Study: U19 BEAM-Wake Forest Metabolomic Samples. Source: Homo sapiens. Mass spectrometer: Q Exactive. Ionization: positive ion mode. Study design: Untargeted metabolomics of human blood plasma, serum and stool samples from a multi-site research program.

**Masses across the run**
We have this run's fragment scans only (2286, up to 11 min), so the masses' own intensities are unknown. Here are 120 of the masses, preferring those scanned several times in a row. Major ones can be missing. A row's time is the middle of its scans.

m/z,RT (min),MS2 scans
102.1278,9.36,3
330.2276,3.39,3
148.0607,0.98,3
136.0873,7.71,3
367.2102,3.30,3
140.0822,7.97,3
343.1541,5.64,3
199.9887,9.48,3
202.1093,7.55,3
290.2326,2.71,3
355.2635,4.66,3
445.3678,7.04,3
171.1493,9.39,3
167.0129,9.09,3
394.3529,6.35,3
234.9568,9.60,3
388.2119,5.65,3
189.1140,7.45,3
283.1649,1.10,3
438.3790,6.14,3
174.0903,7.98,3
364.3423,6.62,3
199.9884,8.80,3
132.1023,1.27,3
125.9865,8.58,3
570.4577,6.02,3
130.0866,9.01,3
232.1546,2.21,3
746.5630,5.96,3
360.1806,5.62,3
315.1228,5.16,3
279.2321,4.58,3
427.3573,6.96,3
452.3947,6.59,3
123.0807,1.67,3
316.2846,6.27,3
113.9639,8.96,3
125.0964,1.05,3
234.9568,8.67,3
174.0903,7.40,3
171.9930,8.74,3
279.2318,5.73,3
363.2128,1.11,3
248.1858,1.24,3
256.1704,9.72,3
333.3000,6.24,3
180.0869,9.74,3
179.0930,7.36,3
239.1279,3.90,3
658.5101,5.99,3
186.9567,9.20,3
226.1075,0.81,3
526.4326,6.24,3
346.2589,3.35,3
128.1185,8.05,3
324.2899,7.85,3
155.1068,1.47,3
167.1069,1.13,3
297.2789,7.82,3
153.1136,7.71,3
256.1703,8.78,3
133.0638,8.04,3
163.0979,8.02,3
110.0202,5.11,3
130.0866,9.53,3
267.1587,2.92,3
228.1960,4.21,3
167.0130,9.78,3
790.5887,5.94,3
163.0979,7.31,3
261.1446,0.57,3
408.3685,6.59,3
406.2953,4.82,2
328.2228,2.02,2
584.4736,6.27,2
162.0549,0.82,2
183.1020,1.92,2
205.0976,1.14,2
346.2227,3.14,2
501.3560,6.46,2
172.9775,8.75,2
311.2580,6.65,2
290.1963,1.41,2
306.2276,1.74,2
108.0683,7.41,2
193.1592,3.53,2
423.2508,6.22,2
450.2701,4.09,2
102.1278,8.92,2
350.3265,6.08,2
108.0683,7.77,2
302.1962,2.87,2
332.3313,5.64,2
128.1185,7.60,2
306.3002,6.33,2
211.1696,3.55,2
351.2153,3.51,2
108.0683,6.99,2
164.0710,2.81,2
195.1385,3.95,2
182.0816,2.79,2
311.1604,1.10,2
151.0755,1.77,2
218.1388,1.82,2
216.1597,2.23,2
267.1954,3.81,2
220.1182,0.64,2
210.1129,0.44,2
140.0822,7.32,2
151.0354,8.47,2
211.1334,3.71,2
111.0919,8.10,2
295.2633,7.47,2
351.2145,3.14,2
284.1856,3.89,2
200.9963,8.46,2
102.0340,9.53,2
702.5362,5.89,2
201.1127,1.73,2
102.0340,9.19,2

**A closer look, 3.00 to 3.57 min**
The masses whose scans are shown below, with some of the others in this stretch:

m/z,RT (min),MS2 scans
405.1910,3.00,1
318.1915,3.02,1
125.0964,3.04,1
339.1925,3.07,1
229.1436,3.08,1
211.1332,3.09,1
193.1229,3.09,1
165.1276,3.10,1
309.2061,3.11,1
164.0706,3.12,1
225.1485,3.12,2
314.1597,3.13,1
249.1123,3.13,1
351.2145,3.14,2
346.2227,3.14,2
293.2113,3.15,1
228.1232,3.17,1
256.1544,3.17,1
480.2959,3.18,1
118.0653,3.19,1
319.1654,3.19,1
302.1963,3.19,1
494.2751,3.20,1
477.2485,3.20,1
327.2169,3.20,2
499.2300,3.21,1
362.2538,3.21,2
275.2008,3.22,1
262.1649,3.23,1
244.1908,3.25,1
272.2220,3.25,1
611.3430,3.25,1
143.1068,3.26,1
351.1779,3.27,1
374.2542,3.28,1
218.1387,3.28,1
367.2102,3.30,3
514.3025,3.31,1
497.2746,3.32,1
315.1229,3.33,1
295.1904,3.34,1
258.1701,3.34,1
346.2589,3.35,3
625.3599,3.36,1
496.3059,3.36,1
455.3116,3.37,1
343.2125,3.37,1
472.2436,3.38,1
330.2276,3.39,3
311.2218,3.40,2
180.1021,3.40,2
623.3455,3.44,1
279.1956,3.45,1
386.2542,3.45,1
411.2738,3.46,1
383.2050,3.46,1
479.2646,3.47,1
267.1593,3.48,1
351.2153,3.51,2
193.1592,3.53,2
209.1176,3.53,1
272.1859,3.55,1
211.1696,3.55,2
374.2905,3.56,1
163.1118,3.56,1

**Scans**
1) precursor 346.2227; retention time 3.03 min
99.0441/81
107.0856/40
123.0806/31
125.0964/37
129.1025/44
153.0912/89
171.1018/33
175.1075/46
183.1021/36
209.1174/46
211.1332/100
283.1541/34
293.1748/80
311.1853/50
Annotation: The ion is C17H32NO6+.
Assigned peaks: 311.1853: C17H27O5+ (loss of H2O + NH3); 293.1748: C17H25O4+ (loss of 2 H2O + NH3); 283.1541: C15H23O5+; 211.1332: C12H19O3+; 183.1021: C10H15O3+; 171.1018: C9H15O3+; 153.0912: C9H13O2+; 125.0964: C8H13O+; 123.0806: C8H11O+; 107.0856: C8H11+; 99.0441: C5H7O2+

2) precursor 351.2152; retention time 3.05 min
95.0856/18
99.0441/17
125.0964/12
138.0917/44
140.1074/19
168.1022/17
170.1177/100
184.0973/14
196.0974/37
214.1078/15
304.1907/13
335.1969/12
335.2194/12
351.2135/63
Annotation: By mass alone: 170.1177 C9H16NO2+, 140.1074 C8H14NO+, 138.0917 C8H12NO+, 125.0964 C8H13O+, 99.0441 C5H7O2+, 95.0856 C7H11+. No formula scored well. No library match.

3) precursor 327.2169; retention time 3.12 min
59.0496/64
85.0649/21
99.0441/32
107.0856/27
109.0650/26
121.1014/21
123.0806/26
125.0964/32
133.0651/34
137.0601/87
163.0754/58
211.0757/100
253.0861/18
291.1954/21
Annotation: Ion C18H31O5+, likely [M+H]+ of C18H30O5; structure open.
Assigned peaks: 291.1954: C18H27O3+ (loss of 2 H2O); 163.0754: C10H11O2+; 137.0601: C8H9O2+; 133.0651: C9H9O+; 125.0964: C8H13O+; 123.0806: C8H11O+; 109.0650: C7H9O+; 107.0856: C8H11+; 99.0441: C5H7O2+; 85.0649: C5H9O+; 59.0496: C3H7O+

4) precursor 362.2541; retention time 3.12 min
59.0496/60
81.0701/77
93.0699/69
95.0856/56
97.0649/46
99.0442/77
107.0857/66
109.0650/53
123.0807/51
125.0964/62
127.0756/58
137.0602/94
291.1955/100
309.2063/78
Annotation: Ion C18H36NO6+, likely [M+NH4]+ of C18H32O6; structure open.
Structure candidates for C18H32O6 [M+NH4]+, most likely first: delta14-9-PhytoF, CCC(O)C=CC(O)C1CC(O)C(CCCCCCCC(=O)O)O1 0.10; delta14-10-PhytoF, CCC(O)C=CC1OC(C(O)CCCCCCCC(=O)O)CC1O 0.09; something else 0.81
Assigned peaks: 309.2063: C18H29O4+ (loss of 2 H2O + NH3); 291.1955: C18H27O3+; 137.0602: C8H9O2+; 127.0756: C7H11O2+; 125.0964: C8H13O+; 123.0807: C8H11O+; 109.0650: C7H9O+; 107.0857: C8H11+; 99.0442: C5H7O2+; 97.0649: C6H9O+; 95.0856: C7H11+; 93.0699: C7H9+; 81.0701: C6H9+; 59.0496: C3H7O+

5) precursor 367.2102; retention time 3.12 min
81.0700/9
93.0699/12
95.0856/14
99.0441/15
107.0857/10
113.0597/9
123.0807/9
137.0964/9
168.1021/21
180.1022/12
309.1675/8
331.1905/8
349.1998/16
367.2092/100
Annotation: Precursor loses H2O to 349.1998, 2 H2O to 331.1905. By mass alone: 137.0964 C9H13O+, 123.0807 C8H11O+, 113.0597 C6H9O2+, 107.0857 C8H11+, 99.0441 C5H7O2+, 95.0856 C7H11+, 93.0699 C7H9+, 81.0700 C6H9+. No formula scored well. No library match.

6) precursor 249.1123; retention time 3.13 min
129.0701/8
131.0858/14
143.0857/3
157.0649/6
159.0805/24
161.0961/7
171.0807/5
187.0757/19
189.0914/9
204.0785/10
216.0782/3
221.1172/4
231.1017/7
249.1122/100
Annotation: The ion is C14H17O4+.
Assigned peaks: 249.1122: C14H17O4+ precursor; 231.1017: C14H15O3+ (loss of H2O); 221.1172: C13H17O3+ (loss of CO); 216.0782: C13H12O3+•; 204.0785: C12H12O3+•; 189.0914: C12H13O2+ (loss of C2H4O2); 187.0757: C12H11O2+ (loss of C2H6O2); 171.0807: C12H11O+ (loss of C2H6O3); 161.0961: C11H13O+ (loss of C3H4O3); 159.0805: C11H11O+ (loss of C3H6O3); 157.0649: C11H9O+ (loss of C3H8O3); 143.0857: C11H11+; 131.0858: C10H11+; 129.0701: C10H9+

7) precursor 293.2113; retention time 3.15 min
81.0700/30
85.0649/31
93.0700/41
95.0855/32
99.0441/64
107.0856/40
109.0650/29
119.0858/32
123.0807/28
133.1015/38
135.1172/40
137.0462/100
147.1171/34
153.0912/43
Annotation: Ion C18H29O3+, likely [M+H]+ of C18H28O3; structure open.
Assigned peaks: 153.0912: C9H13O2+; 147.1171: C11H15+; 135.1172: C10H15+; 133.1015: C10H13+; 123.0807: C8H11O+; 119.0858: C9H11+; 109.0650: C7H9O+; 107.0856: C8H11+; 99.0441: C5H7O2+; 95.0855: C7H11+; 93.0700: C7H9+; 85.0649: C5H9O+; 81.0700: C6H9+

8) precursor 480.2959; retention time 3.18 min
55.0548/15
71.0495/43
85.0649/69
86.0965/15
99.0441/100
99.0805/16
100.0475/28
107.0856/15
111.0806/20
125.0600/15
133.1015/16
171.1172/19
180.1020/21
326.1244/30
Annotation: Tentative composition C26H42NO7+.
Assigned peaks: 326.1244: C15H20NO7+; 180.1020: C10H14NO2+; 171.1172: C13H15+; 133.1015: C10H13+; 125.0600: C7H9O2+; 111.0806: C7H11O+; 107.0856: C8H11+; 99.0805: C6H11O+; 99.0441: C5H7O2+; 85.0649: C5H9O+; 71.0495: C4H7O+; 55.0548: C4H7+

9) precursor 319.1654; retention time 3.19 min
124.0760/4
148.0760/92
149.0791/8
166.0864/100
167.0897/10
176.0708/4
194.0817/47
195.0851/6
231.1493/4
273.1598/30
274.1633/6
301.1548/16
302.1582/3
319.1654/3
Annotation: Ion C17H23N2O4+, likely [M+H]+ of C17H22N2O4; structure open.
Assigned peaks: 319.1654: C17H23N2O4+ precursor; 301.1548: C17H21N2O3+ (loss of H2O); 273.1598: C16H21N2O2+ (loss of CH2O2); 194.0817: C10H12NO3+; 166.0864: C9H12NO2+; 148.0760: C9H10NO+; 124.0760: C7H10NO+

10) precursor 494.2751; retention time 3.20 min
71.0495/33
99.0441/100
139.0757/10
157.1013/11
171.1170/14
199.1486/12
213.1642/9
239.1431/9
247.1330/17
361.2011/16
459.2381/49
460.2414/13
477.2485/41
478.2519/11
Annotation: Ion C26H40NO8+, likely [M+NH4]+ of C26H36O8; structure open.
Assigned peaks: 477.2485: C26H37O8+ (loss of NH3); 459.2381: C26H35O7+ (loss of H2O + NH3); 361.2011: C21H29O5+; 247.1330: C15H19O3+; 239.1431: C17H19O+; 213.1642: C16H21+; 199.1486: C15H19+; 171.1170: C13H15+; 157.1013: C12H13+; 139.0757: C8H11O2+; 99.0441: C5H7O2+; 71.0495: C4H7O+

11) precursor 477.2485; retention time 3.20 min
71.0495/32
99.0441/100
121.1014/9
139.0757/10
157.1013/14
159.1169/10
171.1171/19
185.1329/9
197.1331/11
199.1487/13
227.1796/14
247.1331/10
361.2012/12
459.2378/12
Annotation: Comes out with scan 10, and together they fit one molecule, C26H36O8, as [M+NH4]+ there and [M+H]+ here. That would make the ion C26H37O8+.
Assigned peaks: 459.2378: C26H35O7+ (loss of H2O); 361.2012: C21H29O5+; 247.1331: C15H19O3+; 227.1796: C17H23+; 199.1487: C15H19+; 197.1331: C15H17+; 185.1329: C14H17+; 171.1171: C13H15+; 159.1169: C12H15+; 157.1013: C12H13+; 139.0757: C8H11O2+; 99.0441: C5H7O2+; 71.0495: C4H7O+

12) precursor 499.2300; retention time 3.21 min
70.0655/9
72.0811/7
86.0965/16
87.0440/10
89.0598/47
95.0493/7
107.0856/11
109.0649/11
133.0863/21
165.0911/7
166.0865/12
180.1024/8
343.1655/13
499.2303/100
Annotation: Comes out with scan 10, and together they fit one molecule, C26H36O8, as [M+NH4]+ there and [M+Na]+ here. Going by this scan only: By mass alone: 133.0863 C6H13O3+, 109.0649 C7H9O+, 107.0856 C8H11+, 95.0493 C6H7O+, 89.0598 C4H9O2+, 87.0440 C4H7O2+, 86.0965 C5H12N+, 72.0811 C4H10N+, 70.0655 C4H8N+. Commonly read as 133.0863 (polyethylene glycol unit), 89.0598 (polyethylene glycol unit), 86.0965 (leucine or isoleucine immonium), though other structures fit. No formula scored well. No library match.

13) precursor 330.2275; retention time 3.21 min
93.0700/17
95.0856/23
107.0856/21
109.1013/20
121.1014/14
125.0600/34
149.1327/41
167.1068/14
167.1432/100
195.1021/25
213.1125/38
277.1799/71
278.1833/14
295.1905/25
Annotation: Ion C17H32NO5+, likely [M+NH4]+ of C17H28O5; structure open.
Assigned peaks: 295.1905: C17H27O4+ (loss of H2O + NH3); 277.1799: C17H25O3+ (loss of 2 H2O + NH3); 213.1125: C11H17O4+; 167.1432: C11H19O+; 167.1068: C10H15O2+; 149.1327: C11H17+; 125.0600: C7H9O2+; 109.1013: C8H13+; 107.0856: C8H11+; 95.0856: C7H11+; 93.0700: C7H9+

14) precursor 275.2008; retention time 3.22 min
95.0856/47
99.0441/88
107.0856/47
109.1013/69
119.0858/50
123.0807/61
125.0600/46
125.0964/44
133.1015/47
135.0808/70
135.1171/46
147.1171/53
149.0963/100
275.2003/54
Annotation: The ion is C18H27O2+. Likely class: Prenol lipids.
Assigned peaks: 275.2003: C18H27O2+ precursor; 149.0963: C10H13O+; 147.1171: C11H15+; 135.1171: C10H15+; 135.0808: C9H11O+; 133.1015: C10H13+; 125.0964: C8H13O+; 125.0600: C7H9O2+; 123.0807: C8H11O+; 119.0858: C9H11+; 109.1013: C8H13+; 107.0856: C8H11+; 99.0441: C5H7O2+; 95.0856: C7H11+

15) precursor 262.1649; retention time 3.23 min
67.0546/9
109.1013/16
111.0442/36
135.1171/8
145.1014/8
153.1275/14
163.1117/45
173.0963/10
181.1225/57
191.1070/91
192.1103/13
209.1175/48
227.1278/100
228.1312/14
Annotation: Ion C12H24NO5+, likely [M+NH4]+ of C12H20O5; structure open.
Assigned peaks: 227.1278: C12H19O4+ (loss of H2O + NH3); 209.1175: C12H17O3+ (loss of 2 H2O + NH3); 191.1070: C12H15O2+; 181.1225: C11H17O2+; 173.0963: C12H13O+; 163.1117: C11H15O+; 153.1275: C10H17O+; 145.1014: C11H13+; 135.1171: C10H15+; 111.0442: C6H7O2+; 109.1013: C8H13+; 67.0546: C5H7+

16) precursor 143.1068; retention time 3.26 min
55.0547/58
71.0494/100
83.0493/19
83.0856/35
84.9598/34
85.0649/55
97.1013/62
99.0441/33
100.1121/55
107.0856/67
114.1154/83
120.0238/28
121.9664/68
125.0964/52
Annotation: Tentative composition C8H15O2+.
Assigned peaks: 125.0964: C8H13O+ (loss of H2O); 107.0856: C8H11+ (loss of 2 H2O); 99.0441: C5H7O2+ (loss of C3H8); 97.1013: C7H13+ (loss of CH2O2); 85.0649: C5H9O+ (loss of C3H6O); 83.0856: C6H11+ (loss of C2H4O2); 83.0493: C5H7O+ (loss of C3H8O); 71.0494: C4H7O+ (loss of C4H8O); 55.0547: C4H7+ (loss of C4H8O2)

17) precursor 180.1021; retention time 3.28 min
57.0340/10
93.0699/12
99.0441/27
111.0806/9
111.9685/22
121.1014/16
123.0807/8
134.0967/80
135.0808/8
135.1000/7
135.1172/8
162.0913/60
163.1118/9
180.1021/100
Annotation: The ion is C10H14NO2+.
Assigned peaks: 180.1021: C10H14NO2+ precursor; 162.0913: C10H12NO+ (loss of H2O); 135.0808: C9H11O+ (loss of CH3NO); 134.0967: C9H12N+ (loss of CH2O2); 123.0807: C8H11O+ (loss of C2H3NO); 111.0806: C7H11O+ (loss of C3H3NO); 99.0441: C5H7O2+ (loss of C5H7N); 93.0699: C7H9+ (loss of C3H5NO2); 57.0340: C3H5O+

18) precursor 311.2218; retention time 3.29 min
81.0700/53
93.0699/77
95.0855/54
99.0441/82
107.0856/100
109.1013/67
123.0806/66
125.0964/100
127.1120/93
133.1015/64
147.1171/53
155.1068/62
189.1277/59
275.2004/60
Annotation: The ion is C18H31O4+.
Assigned peaks: 275.2004: C18H27O2+ (loss of 2 H2O); 155.1068: C9H15O2+; 147.1171: C11H15+; 133.1015: C10H13+; 127.1120: C8H15O+; 125.0964: C8H13O+; 123.0806: C8H11O+; 109.1013: C8H13+; 107.0856: C8H11+; 99.0441: C5H7O2+; 95.0855: C7H11+; 93.0699: C7H9+; 81.0700: C6H9+

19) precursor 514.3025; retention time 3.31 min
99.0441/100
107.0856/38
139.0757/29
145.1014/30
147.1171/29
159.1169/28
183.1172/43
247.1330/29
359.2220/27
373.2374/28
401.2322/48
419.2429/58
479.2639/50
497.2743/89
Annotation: By mass alone: 159.1169 C12H15+, 147.1171 C11H15+, 145.1014 C11H13+, 139.0757 C8H11O2+, 107.0856 C8H11+, 99.0441 C5H7O2+. Tentative formulas, best first: C26H44NO9+, score 0.35. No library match.

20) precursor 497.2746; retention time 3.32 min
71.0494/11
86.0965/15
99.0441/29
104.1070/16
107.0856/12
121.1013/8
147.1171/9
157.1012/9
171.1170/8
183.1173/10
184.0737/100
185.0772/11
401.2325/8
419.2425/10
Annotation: By mass alone: 171.1170 C13H15+, 157.1012 C12H13+, 147.1171 C11H15+, 107.0856 C8H11+, 104.1070 C5H14NO+, 99.0441 C5H7O2+, 86.0965 C5H12N+, 71.0494 C4H7O+. Commonly read as 104.1070 (choline), though other structures fit. No formula scored well. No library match.

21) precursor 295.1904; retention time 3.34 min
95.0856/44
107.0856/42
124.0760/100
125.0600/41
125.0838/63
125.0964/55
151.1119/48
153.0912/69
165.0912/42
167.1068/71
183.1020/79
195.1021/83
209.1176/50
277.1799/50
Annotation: Tentative composition C17H27O4+.
Assigned peaks: 277.1799: C17H25O3+ (loss of H2O); 209.1176: C12H17O3+ (loss of C5H10O); 195.1021: C11H15O3+; 183.1020: C10H15O3+; 167.1068: C10H15O2+; 165.0912: C10H13O2+; 153.0912: C9H13O2+; 151.1119: C10H15O+; 125.0964: C8H13O+; 125.0600: C7H9O2+; 107.0856: C8H11+; 95.0856: C7H11+

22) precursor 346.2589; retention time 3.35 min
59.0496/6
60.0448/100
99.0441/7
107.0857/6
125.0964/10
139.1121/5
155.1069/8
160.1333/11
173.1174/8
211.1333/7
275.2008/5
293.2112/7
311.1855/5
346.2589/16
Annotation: Tentative composition C18H36NO5+. This scan alone may not settle the call.
Assigned peaks: 346.2589: C18H36NO5+ precursor; 293.2112: C18H29O3+ (loss of 2 H2O + NH3); 275.2008: C18H27O2+; 173.1174: C9H17O3+; 160.1333: C8H18NO2+; 155.1069: C9H15O2+; 139.1121: C9H15O+; 125.0964: C8H13O+; 107.0857: C8H11+; 99.0441: C5H7O2+; 59.0496: C3H7O+

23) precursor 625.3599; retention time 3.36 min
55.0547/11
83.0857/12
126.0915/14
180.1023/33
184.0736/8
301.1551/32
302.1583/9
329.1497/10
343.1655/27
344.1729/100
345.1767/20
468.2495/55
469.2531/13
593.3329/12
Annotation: Ion C34H49N4O7+, likely [M+H]+ of C34H48N4O7; structure open. Likely class: Tetrapyrroles and derivatives.
Assigned peaks: 593.3329: C33H45N4O6+ (loss of CH4O); 468.2495: C26H34N3O5+; 344.1729: C19H24N2O4+•; 343.1655: C19H23N2O4+; 329.1497: C18H21N2O4+; 301.1551: C17H21N2O3+; 180.1023: C10H14NO2+; 126.0915: C7H12NO+; 83.0857: C6H11+; 55.0547: C4H7+

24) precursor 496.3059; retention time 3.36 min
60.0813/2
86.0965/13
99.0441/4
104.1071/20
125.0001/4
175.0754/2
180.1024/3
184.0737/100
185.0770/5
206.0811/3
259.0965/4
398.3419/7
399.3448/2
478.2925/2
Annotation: The ion is C23H47NO8P+. Likely class: Glycerophospholipids.
Assigned peaks: 184.0737: C5H15NO4P+; 125.0001: C2H6O4P+; 104.1071: C5H14NO+; 86.0965: C5H12N+

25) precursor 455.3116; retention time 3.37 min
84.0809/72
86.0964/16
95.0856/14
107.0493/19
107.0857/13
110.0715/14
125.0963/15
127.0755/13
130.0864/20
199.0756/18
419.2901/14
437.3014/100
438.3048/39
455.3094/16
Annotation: The ion is C24H43N2O6+.
Assigned peaks: 455.3094: C24H43N2O6+ precursor; 437.3014: C24H41N2O5+ (loss of H2O); 419.2901: C24H39N2O4+ (loss of 2 H2O); 199.0756: C13H11O2+; 130.0864: C6H12NO2+; 127.0755: C7H11O2+; 125.0963: C8H13O+; 107.0857: C8H11+; 107.0493: C7H7O+; 95.0856: C7H11+; 86.0964: C5H12N+; 84.0809: C5H10N+

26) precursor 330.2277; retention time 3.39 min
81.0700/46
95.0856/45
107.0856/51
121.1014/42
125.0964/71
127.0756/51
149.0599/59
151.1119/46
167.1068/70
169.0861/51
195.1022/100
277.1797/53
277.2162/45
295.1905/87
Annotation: Tentative composition C17H32NO5+.
Assigned peaks: 295.1905: C17H27O4+ (loss of H2O + NH3); 277.1797: C17H25O3+ (loss of 2 H2O + NH3); 169.0861: C9H13O3+; 167.1068: C10H15O2+; 151.1119: C10H15O+; 149.0599: C9H9O2+; 127.0756: C7H11O2+; 125.0964: C8H13O+; 107.0856: C8H11+; 95.0856: C7H11+; 81.0700: C6H9+

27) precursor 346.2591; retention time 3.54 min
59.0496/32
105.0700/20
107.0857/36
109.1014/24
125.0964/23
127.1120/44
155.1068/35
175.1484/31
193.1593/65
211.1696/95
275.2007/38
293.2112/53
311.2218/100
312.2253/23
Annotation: Ion C18H36NO5+, likely [M+NH4]+ of C18H32O5; structure open.
Assigned peaks: 311.2218: C18H31O4+ (loss of H2O + NH3); 293.2112: C18H29O3+ (loss of 2 H2O + NH3); 275.2007: C18H27O2+; 211.1696: C13H23O2+; 175.1484: C13H19+; 155.1068: C9H15O2+; 127.1120: C8H15O+; 125.0964: C8H13O+; 109.1014: C8H13+; 107.0857: C8H11+; 105.0700: C8H9+; 59.0496: C3H7O+

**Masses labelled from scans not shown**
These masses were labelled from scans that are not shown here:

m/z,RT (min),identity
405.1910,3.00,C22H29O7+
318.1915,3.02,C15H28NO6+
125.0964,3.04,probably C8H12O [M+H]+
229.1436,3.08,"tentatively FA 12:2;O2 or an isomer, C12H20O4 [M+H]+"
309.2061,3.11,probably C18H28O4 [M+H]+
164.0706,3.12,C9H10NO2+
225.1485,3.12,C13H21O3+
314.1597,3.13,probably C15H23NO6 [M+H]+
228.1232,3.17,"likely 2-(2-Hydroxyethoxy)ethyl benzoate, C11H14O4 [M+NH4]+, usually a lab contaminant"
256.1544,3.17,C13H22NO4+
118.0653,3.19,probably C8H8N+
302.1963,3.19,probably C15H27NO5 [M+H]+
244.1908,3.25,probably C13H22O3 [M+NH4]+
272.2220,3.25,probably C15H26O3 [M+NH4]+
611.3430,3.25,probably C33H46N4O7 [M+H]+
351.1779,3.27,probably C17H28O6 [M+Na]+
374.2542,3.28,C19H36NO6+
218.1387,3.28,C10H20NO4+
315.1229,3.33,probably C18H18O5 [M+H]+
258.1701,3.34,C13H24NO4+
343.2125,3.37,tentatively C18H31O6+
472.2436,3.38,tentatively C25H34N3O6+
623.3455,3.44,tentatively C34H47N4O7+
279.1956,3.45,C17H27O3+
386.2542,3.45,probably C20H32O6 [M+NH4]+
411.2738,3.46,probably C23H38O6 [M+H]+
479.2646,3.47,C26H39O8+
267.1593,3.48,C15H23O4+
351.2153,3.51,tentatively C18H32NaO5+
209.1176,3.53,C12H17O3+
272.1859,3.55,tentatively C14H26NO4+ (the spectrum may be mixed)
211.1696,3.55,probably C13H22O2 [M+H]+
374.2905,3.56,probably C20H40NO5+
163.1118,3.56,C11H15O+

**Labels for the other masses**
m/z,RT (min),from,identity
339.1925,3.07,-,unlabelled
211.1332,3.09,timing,probably [M+H-H2O]+ of the molecule that gives 229.1436 (tentatively FA 12:2;O2 or an isomer)
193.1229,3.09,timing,probably [M+H-2H2O]+ of the molecule that gives 229.1436 (tentatively FA 12:2;O2 or an isomer)
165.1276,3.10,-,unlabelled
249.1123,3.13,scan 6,C14H17O4+
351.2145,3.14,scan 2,unlabelled
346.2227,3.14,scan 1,C17H32NO6+
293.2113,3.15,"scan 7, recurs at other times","probably C18H28O3 [M+H]+ (perhaps background, or a peak's tail)"
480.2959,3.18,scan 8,tentatively C26H42NO7+
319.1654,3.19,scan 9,probably C17H22N2O4 [M+H]+
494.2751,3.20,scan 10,probably C26H36O8 [M+NH4]+
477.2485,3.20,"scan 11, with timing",probably [M+H]+ of the molecule that gives 494.2751 (C26H36O8)
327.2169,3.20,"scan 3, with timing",probably [M+H-H2O]+ of the molecule that gives 362.2538 (C18H32O6)
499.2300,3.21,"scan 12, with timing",probably [M+Na]+ of the molecule that gives 494.2751 (C26H36O8)
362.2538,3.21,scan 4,probably C18H32O6 [M+NH4]+
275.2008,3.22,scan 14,C18H27O2+
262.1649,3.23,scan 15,probably C12H20O5 [M+NH4]+
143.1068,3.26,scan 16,tentatively C8H15O2+
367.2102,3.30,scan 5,unlabelled
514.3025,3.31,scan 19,unlabelled
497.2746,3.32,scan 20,unlabelled
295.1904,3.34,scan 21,tentatively C17H27O4+
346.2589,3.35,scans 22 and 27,probably C18H32O5 [M+NH4]+
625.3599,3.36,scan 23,probably C34H48N4O7 [M+H]+
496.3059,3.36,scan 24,C23H47NO8P+
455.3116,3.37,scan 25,C24H43N2O6+
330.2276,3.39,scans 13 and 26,probably C17H28O5 [M+NH4]+
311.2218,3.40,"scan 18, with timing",probably [M+H-H2O]+ of the molecule that gives 346.2589 (C18H32O5)
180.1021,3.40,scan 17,C10H14NO2+
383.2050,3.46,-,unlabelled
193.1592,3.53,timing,probably [M+H-H2O]+ of the molecule that gives 211.1696 (C13H22O2)

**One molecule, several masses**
- At 3.08 min, 3 masses probably come from one molecule, tentatively FA 12:2;O2 or an isomer (C12H20O4): 229.1436 [M+H]+, 211.1332 [M+H-H2O]+ and 193.1229 [M+H-2H2O]+.
- At 3.20 min, 3 masses probably come from one molecule, C26H36O8: 494.2751 [M+NH4]+, 477.2485 [M+H]+ and 499.2300 [M+Na]+.
- At 3.21 min, 2 masses probably come from one molecule, C18H32O6: 362.2538 [M+NH4]+ and 327.2169 [M+H-H2O]+.
- At 3.35 min, 2 masses probably come from one molecule, C18H32O5: 346.2589 [M+NH4]+ and 311.2218 [M+H-H2O]+.
- At 3.55 min, 2 masses probably come from one molecule, C13H22O2: 211.1696 [M+H]+ and 193.1592 [M+H-H2O]+.